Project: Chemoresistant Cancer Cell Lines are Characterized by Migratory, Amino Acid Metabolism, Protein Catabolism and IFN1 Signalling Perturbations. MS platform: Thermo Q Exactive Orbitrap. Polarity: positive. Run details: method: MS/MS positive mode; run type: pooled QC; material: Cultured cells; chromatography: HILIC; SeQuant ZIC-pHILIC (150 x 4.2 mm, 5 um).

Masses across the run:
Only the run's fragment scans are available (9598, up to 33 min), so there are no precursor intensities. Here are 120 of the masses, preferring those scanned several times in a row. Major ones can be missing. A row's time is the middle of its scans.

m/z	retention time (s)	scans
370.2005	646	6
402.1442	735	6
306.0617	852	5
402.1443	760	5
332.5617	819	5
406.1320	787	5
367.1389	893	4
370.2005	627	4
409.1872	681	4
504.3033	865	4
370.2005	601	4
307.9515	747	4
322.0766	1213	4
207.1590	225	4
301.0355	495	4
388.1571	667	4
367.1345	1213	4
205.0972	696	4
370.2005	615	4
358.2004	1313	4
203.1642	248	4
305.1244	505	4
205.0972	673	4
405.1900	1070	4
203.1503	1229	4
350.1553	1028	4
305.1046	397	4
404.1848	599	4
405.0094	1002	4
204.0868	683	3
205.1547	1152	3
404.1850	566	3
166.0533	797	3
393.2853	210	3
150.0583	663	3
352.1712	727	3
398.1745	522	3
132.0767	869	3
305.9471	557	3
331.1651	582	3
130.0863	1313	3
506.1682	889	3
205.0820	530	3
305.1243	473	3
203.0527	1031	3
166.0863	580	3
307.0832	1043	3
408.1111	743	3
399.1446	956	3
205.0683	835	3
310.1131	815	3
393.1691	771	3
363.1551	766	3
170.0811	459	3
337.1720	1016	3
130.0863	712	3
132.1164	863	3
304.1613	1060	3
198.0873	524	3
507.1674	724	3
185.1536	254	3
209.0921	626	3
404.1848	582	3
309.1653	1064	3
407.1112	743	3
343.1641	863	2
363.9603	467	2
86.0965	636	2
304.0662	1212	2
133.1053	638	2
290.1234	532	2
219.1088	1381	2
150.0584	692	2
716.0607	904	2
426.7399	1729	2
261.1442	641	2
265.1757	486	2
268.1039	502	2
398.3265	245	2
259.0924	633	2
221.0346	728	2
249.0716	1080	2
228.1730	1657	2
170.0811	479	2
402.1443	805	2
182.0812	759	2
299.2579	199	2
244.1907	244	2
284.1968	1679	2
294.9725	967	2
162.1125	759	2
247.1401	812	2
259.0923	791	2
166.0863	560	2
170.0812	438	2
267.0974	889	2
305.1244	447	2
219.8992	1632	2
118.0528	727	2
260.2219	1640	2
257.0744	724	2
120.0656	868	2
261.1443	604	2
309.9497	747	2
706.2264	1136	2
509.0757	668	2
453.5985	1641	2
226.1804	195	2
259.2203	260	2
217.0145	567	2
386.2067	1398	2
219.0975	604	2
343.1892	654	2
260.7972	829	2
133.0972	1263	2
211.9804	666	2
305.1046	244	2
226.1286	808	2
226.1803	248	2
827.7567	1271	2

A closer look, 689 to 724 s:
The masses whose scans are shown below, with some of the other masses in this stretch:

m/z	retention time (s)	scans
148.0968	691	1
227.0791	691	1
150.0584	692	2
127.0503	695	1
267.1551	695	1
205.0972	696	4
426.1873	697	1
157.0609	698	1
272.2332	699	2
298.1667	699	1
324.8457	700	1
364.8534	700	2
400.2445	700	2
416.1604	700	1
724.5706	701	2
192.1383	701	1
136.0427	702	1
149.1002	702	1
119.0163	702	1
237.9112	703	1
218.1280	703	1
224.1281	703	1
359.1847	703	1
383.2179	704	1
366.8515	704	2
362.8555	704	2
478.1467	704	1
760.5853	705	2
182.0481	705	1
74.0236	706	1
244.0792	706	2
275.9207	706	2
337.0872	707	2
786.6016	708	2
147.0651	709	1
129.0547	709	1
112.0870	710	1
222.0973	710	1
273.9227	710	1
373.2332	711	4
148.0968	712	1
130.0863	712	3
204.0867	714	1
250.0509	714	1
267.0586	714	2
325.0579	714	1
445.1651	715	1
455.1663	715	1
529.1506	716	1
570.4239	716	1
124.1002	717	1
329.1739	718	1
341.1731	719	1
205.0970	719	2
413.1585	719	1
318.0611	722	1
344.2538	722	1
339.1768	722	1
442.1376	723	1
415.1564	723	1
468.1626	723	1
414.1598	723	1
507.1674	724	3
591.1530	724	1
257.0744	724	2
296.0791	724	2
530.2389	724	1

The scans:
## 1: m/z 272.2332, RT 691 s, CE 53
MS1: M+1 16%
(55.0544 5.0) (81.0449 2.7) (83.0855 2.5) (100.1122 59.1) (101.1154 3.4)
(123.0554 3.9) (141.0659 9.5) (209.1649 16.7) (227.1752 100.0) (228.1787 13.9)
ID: Level 4: C14H29N3O2 | [M+H]+.
Peak assignments:
- m/z 55.0544 C4H7+
- m/z 100.1122 C6H14N+
- m/z 141.0659 C6H9N2O2+
- m/z 209.1649 C12H21N2O+
- m/z 227.1752 C12H23N2O2+ loss of C2H7N

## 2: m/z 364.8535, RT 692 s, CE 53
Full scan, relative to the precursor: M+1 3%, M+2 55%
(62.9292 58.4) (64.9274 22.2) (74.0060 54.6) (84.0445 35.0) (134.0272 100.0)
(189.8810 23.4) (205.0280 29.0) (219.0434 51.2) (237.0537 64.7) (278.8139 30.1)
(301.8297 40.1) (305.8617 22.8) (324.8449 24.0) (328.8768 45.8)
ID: Losses from the precursor: HCl to 328.8768. Small ions: 84.0445 C4H6NO+.

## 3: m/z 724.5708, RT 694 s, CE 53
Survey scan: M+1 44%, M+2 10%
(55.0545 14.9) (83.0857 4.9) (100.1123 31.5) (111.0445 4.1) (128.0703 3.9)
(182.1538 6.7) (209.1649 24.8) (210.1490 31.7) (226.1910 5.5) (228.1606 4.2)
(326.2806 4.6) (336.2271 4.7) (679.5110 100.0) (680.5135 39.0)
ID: Small ions: 100.1123 C6H14N+, 55.0545 C4H7+.

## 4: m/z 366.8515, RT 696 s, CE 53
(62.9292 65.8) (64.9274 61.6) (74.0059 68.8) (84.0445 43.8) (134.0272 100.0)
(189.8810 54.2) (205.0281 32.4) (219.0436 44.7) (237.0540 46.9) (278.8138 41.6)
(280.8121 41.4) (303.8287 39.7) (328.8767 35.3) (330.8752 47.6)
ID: Reads as inorganic or metal-containing ion. The spectrum may be mixed.

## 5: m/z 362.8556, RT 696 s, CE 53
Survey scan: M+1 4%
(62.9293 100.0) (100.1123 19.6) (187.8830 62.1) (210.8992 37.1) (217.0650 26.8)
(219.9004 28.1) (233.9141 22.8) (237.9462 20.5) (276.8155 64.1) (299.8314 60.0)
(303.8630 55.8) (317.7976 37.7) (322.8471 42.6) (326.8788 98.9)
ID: Reads as inorganic or metal-containing ion.

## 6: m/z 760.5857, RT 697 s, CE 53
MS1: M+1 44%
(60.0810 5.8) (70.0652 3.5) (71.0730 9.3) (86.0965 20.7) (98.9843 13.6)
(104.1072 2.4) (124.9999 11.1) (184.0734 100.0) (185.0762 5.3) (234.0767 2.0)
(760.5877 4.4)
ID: phosphatidylcholine; PC 34:1; C42H82NO8P; [M+H]+.
Peak assignments:
- m/z 60.0810 C3H10N+
- m/z 86.0965 C5H12N+
- m/z 98.9843 H4O4P+
- m/z 124.9999 C2H6O4P+
- m/z 184.0734 C5H15NO4P+
- m/z 760.5877 C42H83NO8P+ precursor

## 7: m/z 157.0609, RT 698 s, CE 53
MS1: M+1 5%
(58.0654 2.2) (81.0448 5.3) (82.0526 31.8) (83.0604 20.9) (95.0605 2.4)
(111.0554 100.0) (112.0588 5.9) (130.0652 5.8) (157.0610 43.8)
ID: [M+H]+ of C6H8N2O3, probably O=C(O)C(O)Cc1c[nH]cn1. Class: Azoles.
Peak assignments:
- m/z 81.0448 C4H5N2+ from *Cc1c[nH]cn1
- m/z 83.0604 C4H7N2+ from *Cc1c[nH]cn1
- m/z 111.0554 C5H7N2O+ loss of CH2O2
- m/z 157.0610 C6H9N2O3+ precursor
Ranked candidates for C6H8N2O3 [M+H]+:
- 0.80 O=C(O)C(O)Cc1c[nH]cn1
- 0.20 not listed

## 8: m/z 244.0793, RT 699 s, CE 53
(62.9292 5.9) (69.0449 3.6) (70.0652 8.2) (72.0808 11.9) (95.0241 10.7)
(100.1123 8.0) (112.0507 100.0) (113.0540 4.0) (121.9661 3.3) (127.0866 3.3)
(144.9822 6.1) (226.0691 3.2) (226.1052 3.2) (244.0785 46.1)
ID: Best ion formula, uncertain: C8H15NNaO6+. This spectrum alone may not be enough to confirm it. The spectrum may be mixed.

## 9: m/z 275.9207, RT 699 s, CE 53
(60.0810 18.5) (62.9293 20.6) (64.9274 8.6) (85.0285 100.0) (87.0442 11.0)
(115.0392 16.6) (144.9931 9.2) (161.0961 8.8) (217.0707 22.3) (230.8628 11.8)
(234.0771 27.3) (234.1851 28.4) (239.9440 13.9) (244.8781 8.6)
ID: Small ions: 60.0810 C3H10N+. The spectrum may be mixed.

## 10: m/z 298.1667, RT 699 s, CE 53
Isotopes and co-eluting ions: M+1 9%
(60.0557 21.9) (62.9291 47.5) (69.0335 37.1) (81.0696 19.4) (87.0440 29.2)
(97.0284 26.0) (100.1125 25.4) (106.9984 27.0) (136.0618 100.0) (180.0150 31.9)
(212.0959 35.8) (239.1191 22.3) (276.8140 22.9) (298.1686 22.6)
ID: Small ions: 136.0618 C5H6N5+, 100.1125 C6H14N+, 97.0284 C5H5O2+, 87.0440 C4H7O2+, 81.0696 C6H9+, 69.0335 C4H5O+.

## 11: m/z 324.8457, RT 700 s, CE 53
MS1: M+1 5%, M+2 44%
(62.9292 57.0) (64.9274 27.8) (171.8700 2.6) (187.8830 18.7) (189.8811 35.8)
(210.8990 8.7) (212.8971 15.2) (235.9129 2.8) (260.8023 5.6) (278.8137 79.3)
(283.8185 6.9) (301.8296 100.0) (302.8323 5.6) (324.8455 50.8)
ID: Reads as inorganic or metal-containing ion.

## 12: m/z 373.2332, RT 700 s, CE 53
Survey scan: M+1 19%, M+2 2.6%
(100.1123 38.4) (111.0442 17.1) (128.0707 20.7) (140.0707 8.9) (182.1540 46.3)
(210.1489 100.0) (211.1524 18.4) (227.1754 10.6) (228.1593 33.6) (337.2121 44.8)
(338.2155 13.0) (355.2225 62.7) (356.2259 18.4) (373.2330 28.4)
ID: The ion is C18H33N2O6+.
Peak assignments:
- m/z 100.1123 C6H14N+
- m/z 111.0442 C6H7O2+
- m/z 128.0707 C6H10NO2+
- m/z 140.0707 C7H10NO2+
- m/z 182.1540 C11H20NO+
- m/z 210.1489 C12H20NO2+
- m/z 227.1754 C12H23N2O2+
- m/z 228.1593 C12H22NO3+
- m/z 337.2121 C18H29N2O4+ loss of 2 H2O
- m/z 355.2225 C18H31N2O5+ loss of H2O
- m/z 373.2330 C18H33N2O6+ precursor

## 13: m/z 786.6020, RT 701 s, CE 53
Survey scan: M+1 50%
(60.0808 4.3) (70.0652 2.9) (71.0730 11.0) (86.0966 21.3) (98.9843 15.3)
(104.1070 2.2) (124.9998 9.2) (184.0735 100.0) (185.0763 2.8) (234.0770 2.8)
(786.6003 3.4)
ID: PC 36:2, C44H84NO8P, [M+H]+; phosphatidylcholine by its class-specific fragments. Only the total of carbons and double bonds is known.
Peak assignments:
- m/z 60.0808 C3H10N+
- m/z 86.0966 C5H12N+
- m/z 98.9843 H4O4P+
- m/z 124.9998 C2H6O4P+
- m/z 184.0735 C5H15NO4P+
- m/z 786.6003 C44H85NO8P+ precursor

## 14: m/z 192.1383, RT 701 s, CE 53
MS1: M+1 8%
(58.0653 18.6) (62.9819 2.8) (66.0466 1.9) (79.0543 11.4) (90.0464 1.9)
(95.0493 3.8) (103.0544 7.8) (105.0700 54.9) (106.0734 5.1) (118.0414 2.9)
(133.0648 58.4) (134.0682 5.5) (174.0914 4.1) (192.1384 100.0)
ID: The ion is C12H18NO+.
Peak assignments:
- m/z 58.0653 C3H8N+
- m/z 79.0543 C6H7+
- m/z 95.0493 C6H7O+ loss of C6H11N
- m/z 103.0544 C8H7+ loss of C4H11NO
- m/z 105.0700 C8H9+ loss of C4H9NO
- m/z 133.0648 C9H9O+ loss of C3H9N
- m/z 192.1384 C12H18NO+ precursor

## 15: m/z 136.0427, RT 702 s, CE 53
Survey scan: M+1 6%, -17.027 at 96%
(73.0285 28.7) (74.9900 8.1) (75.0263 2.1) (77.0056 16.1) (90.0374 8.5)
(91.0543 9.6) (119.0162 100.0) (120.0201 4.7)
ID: The ion is C4H10NO2S+. Possibly formed in the source.
Peak assignments:
- m/z 73.0285 C3H5O2+ loss of CH5NS
- m/z 74.9900 C2H3OS+ loss of C2H7NO
- m/z 77.0056 C2H5OS+ loss of C2H5NO
- m/z 90.0374 C3H8NS+ loss of CH2O2
- m/z 119.0162 C4H7O2S+ loss of NH3

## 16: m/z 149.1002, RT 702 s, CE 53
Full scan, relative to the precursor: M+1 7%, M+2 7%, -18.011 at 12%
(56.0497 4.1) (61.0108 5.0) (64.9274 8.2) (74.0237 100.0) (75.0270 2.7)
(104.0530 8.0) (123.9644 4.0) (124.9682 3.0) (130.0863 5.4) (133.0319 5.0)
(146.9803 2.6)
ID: Unassigned.

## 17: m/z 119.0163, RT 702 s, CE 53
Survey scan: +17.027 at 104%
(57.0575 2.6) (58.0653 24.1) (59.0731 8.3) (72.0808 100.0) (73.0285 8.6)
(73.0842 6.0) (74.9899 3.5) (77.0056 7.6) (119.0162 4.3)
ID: The ion is C4H7O2S+. Another ion of the same compound would help confirm this. Some main peaks are unassigned, so the spectrum may be mixed.

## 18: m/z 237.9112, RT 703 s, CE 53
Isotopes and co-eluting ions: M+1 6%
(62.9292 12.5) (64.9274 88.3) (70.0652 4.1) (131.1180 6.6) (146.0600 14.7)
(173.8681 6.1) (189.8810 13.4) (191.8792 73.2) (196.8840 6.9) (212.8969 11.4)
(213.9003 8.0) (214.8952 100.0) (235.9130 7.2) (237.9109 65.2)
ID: Reads as inorganic or metal-containing ion.

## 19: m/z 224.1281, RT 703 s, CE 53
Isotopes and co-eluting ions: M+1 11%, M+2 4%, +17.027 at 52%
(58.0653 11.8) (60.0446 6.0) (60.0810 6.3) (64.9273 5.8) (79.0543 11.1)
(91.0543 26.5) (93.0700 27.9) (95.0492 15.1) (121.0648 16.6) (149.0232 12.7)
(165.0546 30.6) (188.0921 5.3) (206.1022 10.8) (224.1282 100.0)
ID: The ion is C12H18NO3+.
Peak assignments:
- m/z 58.0653 C3H8N+
- m/z 60.0446 C2H6NO+
- m/z 60.0810 C3H10N+
- m/z 79.0543 C6H7+
- m/z 91.0543 C7H7+
- m/z 93.0700 C7H9+
- m/z 95.0492 C6H7O+
- m/z 121.0648 C8H9O+
- m/z 165.0546 C9H9O3+ loss of C3H9N
- m/z 224.1282 C12H18NO3+ precursor
Ranked candidates for C12H18NO3 [M]+:
- 0.10 tyrosine betaine, C[N+](C)(C)C(Cc1ccc(O)cc1)C(=O)O
- 0.05 C[N+](C)(C)CC(OC(=O)O)c1ccccc1 (in silico)
- 0.85 not listed

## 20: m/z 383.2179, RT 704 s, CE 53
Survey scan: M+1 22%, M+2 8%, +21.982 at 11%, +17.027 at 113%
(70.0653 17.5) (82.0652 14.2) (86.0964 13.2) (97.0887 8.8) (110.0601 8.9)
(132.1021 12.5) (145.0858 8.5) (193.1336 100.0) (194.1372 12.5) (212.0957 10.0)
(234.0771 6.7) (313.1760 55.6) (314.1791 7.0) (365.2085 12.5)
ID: Best ion formula, uncertain: C19H31N2O6+. Another ion of the same compound would help confirm this.
Peak assignments:
- m/z 70.0653 C4H8N+
- m/z 82.0652 C5H8N+
- m/z 86.0964 C5H12N+
- m/z 110.0601 C6H8NO+
- m/z 132.1021 C6H14NO2+
- m/z 145.0858 C7H13O3+
- m/z 193.1336 C11H17N2O+
- m/z 313.1760 C15H25N2O5+ loss of C4H6O
- m/z 365.2085 C19H29N2O5+ loss of H2O

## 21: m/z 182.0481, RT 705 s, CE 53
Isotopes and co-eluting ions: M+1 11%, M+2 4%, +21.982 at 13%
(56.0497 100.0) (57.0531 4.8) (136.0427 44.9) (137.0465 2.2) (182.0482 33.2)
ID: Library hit: methionine sulfone; C5H11NO4S; [M+H]+; CS(=O)(=O)CCC(N)C(=O)O.
Peak assignments:
- m/z 56.0497 C3H6N+
- m/z 136.0427 C4H10NO2S+ loss of CH2O2
- m/z 182.0482 C5H12NO4S+ precursor

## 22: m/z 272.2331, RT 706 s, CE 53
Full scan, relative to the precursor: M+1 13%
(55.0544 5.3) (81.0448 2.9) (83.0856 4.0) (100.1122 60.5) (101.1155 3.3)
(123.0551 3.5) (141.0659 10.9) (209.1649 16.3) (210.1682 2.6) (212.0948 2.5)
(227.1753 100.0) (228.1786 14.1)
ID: Formula C14H29N3O2 ([M+H]+), rings plus double bonds: 2. No structure assigned.
Peak assignments:
- m/z 55.0544 C4H7+
- m/z 83.0856 C6H11+
- m/z 100.1122 C6H14N+
- m/z 141.0659 C6H9N2O2+
- m/z 209.1649 C12H21N2O+
- m/z 227.1753 C12H23N2O2+ loss of C2H7N

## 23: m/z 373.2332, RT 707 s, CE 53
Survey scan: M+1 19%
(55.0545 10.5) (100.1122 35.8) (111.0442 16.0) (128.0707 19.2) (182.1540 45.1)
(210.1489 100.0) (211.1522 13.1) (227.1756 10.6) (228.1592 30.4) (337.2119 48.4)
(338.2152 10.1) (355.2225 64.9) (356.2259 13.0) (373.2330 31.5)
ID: The ion is C18H33N2O6+.
Peak assignments:
- m/z 55.0545 C4H7+
- m/z 100.1122 C6H14N+
- m/z 111.0442 C6H7O2+
- m/z 128.0707 C6H10NO2+
- m/z 182.1540 C11H20NO+
- m/z 210.1489 C12H20NO2+
- m/z 227.1756 C12H23N2O2+
- m/z 228.1592 C12H22NO3+
- m/z 337.2119 C18H29N2O4+ loss of 2 H2O
- m/z 355.2225 C18H31N2O5+ loss of H2O
- m/z 373.2330 C18H33N2O6+ precursor

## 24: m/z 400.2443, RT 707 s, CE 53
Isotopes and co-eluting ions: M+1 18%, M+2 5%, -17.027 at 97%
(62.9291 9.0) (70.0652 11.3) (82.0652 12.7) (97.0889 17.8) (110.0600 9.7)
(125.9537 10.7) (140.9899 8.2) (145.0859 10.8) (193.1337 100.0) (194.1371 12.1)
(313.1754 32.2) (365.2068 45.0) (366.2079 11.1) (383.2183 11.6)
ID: C19H34N3O6+; most likely C19H30N2O6 as [M+NH4]+. No structure assigned.
Peak assignments:
- m/z 70.0652 C4H8N+
- m/z 82.0652 C5H8N+
- m/z 110.0600 C6H8NO+
- m/z 145.0859 C7H13O3+
- m/z 193.1337 C11H17N2O+
- m/z 313.1754 C15H25N2O5+ loss of C4H9NO
- m/z 365.2068 C19H29N2O5+ loss of H2O + NH3
- m/z 383.2183 C19H31N2O6+ loss of NH3

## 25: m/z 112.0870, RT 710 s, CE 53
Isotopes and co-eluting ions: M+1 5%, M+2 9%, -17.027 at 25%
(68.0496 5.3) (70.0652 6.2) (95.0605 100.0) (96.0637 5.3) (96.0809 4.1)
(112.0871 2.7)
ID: The ion is C5H10N3+.
Peak assignments:
- m/z 68.0496 C4H6N+ loss of CH4N2
- m/z 70.0652 C4H8N+ loss of CH2N2
- m/z 95.0605 C5H7N2+ loss of NH3
- m/z 112.0871 C5H10N3+ precursor

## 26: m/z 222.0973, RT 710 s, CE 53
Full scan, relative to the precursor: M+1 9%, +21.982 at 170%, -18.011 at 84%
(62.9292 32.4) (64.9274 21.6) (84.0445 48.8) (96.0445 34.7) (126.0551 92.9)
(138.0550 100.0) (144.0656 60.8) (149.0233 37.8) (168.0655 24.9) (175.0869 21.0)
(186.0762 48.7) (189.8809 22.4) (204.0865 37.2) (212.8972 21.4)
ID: C8H16NO6+; most likely C8H15NO6 as [M+H]+. No structure assigned.
Peak assignments:
- m/z 84.0445 C4H6NO+
- m/z 96.0445 C5H6NO+
- m/z 126.0551 C6H8NO2+
- m/z 138.0550 C7H8NO2+
- m/z 144.0656 C6H10NO3+ loss of C2H6O3
- m/z 168.0655 C8H10NO3+ loss of 3 H2O
- m/z 186.0762 C8H12NO4+ loss of 2 H2O
- m/z 204.0865 C8H14NO5+ loss of H2O

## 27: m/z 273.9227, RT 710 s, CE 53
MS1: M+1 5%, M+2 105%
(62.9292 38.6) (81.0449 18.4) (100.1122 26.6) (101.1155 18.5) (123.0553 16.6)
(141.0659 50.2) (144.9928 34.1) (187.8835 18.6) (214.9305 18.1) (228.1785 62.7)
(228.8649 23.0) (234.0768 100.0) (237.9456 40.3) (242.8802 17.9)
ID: Reads as inorganic or metal-containing ion.

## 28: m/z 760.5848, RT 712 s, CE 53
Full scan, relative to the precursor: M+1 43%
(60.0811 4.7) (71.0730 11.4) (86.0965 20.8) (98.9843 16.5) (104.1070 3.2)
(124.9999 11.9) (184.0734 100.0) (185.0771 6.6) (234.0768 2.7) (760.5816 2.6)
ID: PC 34:1, C42H82NO8P, [M+H]+; phosphatidylcholine by its class-specific fragments. Sum composition; the individual chains are not resolved.
Peak assignments:
- m/z 60.0811 C3H10N+
- m/z 86.0965 C5H12N+
- m/z 98.9843 H4O4P+
- m/z 124.9999 C2H6O4P+
- m/z 184.0734 C5H15NO4P+
- m/z 760.5816 C42H83NO8P+ precursor

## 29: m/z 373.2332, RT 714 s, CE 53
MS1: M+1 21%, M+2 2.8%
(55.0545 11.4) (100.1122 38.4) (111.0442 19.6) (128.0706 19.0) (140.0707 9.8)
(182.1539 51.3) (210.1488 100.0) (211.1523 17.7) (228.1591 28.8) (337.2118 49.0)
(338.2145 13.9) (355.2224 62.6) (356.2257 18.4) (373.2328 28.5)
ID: The ion is C18H33N2O6+.
Peak assignments:
- m/z 55.0545 C4H7+
- m/z 100.1122 C6H14N+
- m/z 111.0442 C6H7O2+
- m/z 128.0706 C6H10NO2+
- m/z 140.0707 C7H10NO2+
- m/z 182.1539 C11H20NO+
- m/z 210.1488 C12H20NO2+
- m/z 228.1591 C12H22NO3+
- m/z 337.2118 C18H29N2O4+ loss of 2 H2O
- m/z 355.2224 C18H31N2O5+ loss of H2O
- m/z 373.2328 C18H33N2O6+ precursor

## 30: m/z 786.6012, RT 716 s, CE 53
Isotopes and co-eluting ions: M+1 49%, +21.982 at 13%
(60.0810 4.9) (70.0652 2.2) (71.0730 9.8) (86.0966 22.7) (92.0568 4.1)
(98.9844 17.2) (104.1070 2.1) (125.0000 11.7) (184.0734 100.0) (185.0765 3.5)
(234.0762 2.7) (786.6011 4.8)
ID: phosphatidylcholine; PC 36:2; C44H84NO8P; [M+H]+. Only the total of carbons and double bonds is known.
Peak assignments:
- m/z 60.0810 C3H10N+
- m/z 86.0966 C5H12N+
- m/z 98.9844 H4O4P+
- m/z 125.0000 C2H6O4P+
- m/z 184.0734 C5H15NO4P+
- m/z 786.6011 C44H85NO8P+ precursor

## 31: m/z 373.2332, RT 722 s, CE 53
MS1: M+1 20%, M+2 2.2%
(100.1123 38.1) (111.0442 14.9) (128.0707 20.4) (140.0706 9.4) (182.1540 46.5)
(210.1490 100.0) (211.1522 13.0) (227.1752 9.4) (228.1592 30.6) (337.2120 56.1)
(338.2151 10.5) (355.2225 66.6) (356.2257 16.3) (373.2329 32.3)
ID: [M+H]+ of C18H32N2O6, probably O=C(O)CCCCC(=O)NCCCCCCNC(=O)CCCCC(=O)O.
Peak assignments:
- m/z 100.1123 C6H14N+
- m/z 111.0442 C6H7O2+
- m/z 128.0707 C6H10NO2+
- m/z 140.0706 C7H10NO2+
- m/z 182.1540 C11H20NO+
- m/z 210.1490 C12H20NO2+
- m/z 227.1752 C12H23N2O2+
- m/z 228.1592 C12H22NO3+ from *CCCCCCNC(=O)CCCCC(=O)O
- m/z 337.2120 C18H29N2O4+ loss of 2 H2O
- m/z 355.2225 C18H31N2O5+ loss of H2O
- m/z 373.2329 C18H33N2O6+ precursor
Ranked candidates for C18H32N2O6 [M+H]+:
- 0.76 O=C(O)CCCCC(=O)NCCCCCCNC(=O)CCCCC(=O)O
- 0.24 not listed

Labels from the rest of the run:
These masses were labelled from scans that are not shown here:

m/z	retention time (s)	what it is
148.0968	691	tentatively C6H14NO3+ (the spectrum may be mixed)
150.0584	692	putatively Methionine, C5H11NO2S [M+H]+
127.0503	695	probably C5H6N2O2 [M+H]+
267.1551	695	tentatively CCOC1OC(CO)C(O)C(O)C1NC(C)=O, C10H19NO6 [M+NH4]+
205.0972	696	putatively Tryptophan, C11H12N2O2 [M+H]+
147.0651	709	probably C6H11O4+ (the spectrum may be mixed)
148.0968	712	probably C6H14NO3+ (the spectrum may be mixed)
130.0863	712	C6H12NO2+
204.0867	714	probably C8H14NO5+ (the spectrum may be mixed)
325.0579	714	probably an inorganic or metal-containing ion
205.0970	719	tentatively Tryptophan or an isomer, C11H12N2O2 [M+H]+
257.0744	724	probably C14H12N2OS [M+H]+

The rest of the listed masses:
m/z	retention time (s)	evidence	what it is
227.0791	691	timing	probably [M+Na]+ of the molecule that gives 205.0972 (putatively Tryptophan)
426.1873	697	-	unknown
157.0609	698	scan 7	likely O=C(O)C(O)Cc1c[nH]cn1, C6H8N2O3 [M+H]+
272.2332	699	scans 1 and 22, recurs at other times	probably C14H29N3O2 [M+H]+ (perhaps background, or a peak's tail)
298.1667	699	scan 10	unknown
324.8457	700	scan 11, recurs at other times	probably an inorganic or metal-containing ion (perhaps background, or a peak's tail)
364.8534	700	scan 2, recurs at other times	unknown (perhaps background, or a peak's tail)
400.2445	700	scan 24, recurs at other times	probably C19H30N2O6 [M+NH4]+ (perhaps background, or a peak's tail)
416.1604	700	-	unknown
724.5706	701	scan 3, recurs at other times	unknown (perhaps background, or a peak's tail)
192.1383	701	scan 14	C12H18NO+
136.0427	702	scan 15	C4H10NO2S+
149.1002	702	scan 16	unknown
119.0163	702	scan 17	probably C4H7O2S+ (the spectrum may be mixed)
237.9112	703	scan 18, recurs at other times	probably an inorganic or metal-containing ion (perhaps background, or a peak's tail)
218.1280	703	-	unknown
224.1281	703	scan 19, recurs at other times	C12H18NO3+ (perhaps background, or a peak's tail)
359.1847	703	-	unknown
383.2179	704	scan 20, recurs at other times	tentatively C19H31N2O6+ (perhaps background, or a peak's tail)
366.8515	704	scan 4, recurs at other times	probably an inorganic or metal-containing ion (perhaps background, or a peak's tail)
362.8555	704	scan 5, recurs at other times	probably an inorganic or metal-containing ion (perhaps background, or a peak's tail)
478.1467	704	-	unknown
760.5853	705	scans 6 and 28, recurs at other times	PC 34:1, C42H82NO8P [M+H]+ (perhaps background, or a peak's tail)
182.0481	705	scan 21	putatively methionine sulfone, C5H11NO4S [M+H]+
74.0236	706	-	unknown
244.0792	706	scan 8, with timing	probably [M+Na]+ of the molecule that gives 222.0973 (C8H15NO6)
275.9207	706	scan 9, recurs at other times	unknown (perhaps background, or a peak's tail)
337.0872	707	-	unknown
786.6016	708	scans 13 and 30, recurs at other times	PC 36:2, C44H84NO8P [M+H]+ (perhaps background, or a peak's tail)
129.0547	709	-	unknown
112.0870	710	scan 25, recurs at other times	C5H10N3+ (perhaps background, or a peak's tail)
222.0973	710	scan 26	probably C8H15NO6 [M+H]+
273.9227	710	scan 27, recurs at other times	probably an inorganic or metal-containing ion (perhaps background, or a peak's tail)
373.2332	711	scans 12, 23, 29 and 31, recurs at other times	likely O=C(O)CCCCC(=O)NCCCCCCNC(=O)CCCCC(=O)O, C18H32N2O6 [M+H]+, usually a lab contaminant (perhaps background, or a peak's tail)
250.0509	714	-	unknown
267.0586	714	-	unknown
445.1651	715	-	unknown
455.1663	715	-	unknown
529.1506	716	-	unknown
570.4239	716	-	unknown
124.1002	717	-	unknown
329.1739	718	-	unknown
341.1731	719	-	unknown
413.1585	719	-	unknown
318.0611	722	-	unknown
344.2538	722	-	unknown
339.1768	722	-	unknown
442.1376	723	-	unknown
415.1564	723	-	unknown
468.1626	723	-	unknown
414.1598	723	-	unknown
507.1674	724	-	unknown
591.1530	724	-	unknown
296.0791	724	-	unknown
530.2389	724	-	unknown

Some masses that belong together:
- At 696 s, 2 masses probably come from one molecule, putatively Tryptophan (C11H12N2O2): 205.0972 [M+H]+ and 227.0791 [M+Na]+.
- At 710 s, 2 masses probably come from one molecule, C8H15NO6: 222.0973 [M+H]+ and 244.0792 [M+Na]+.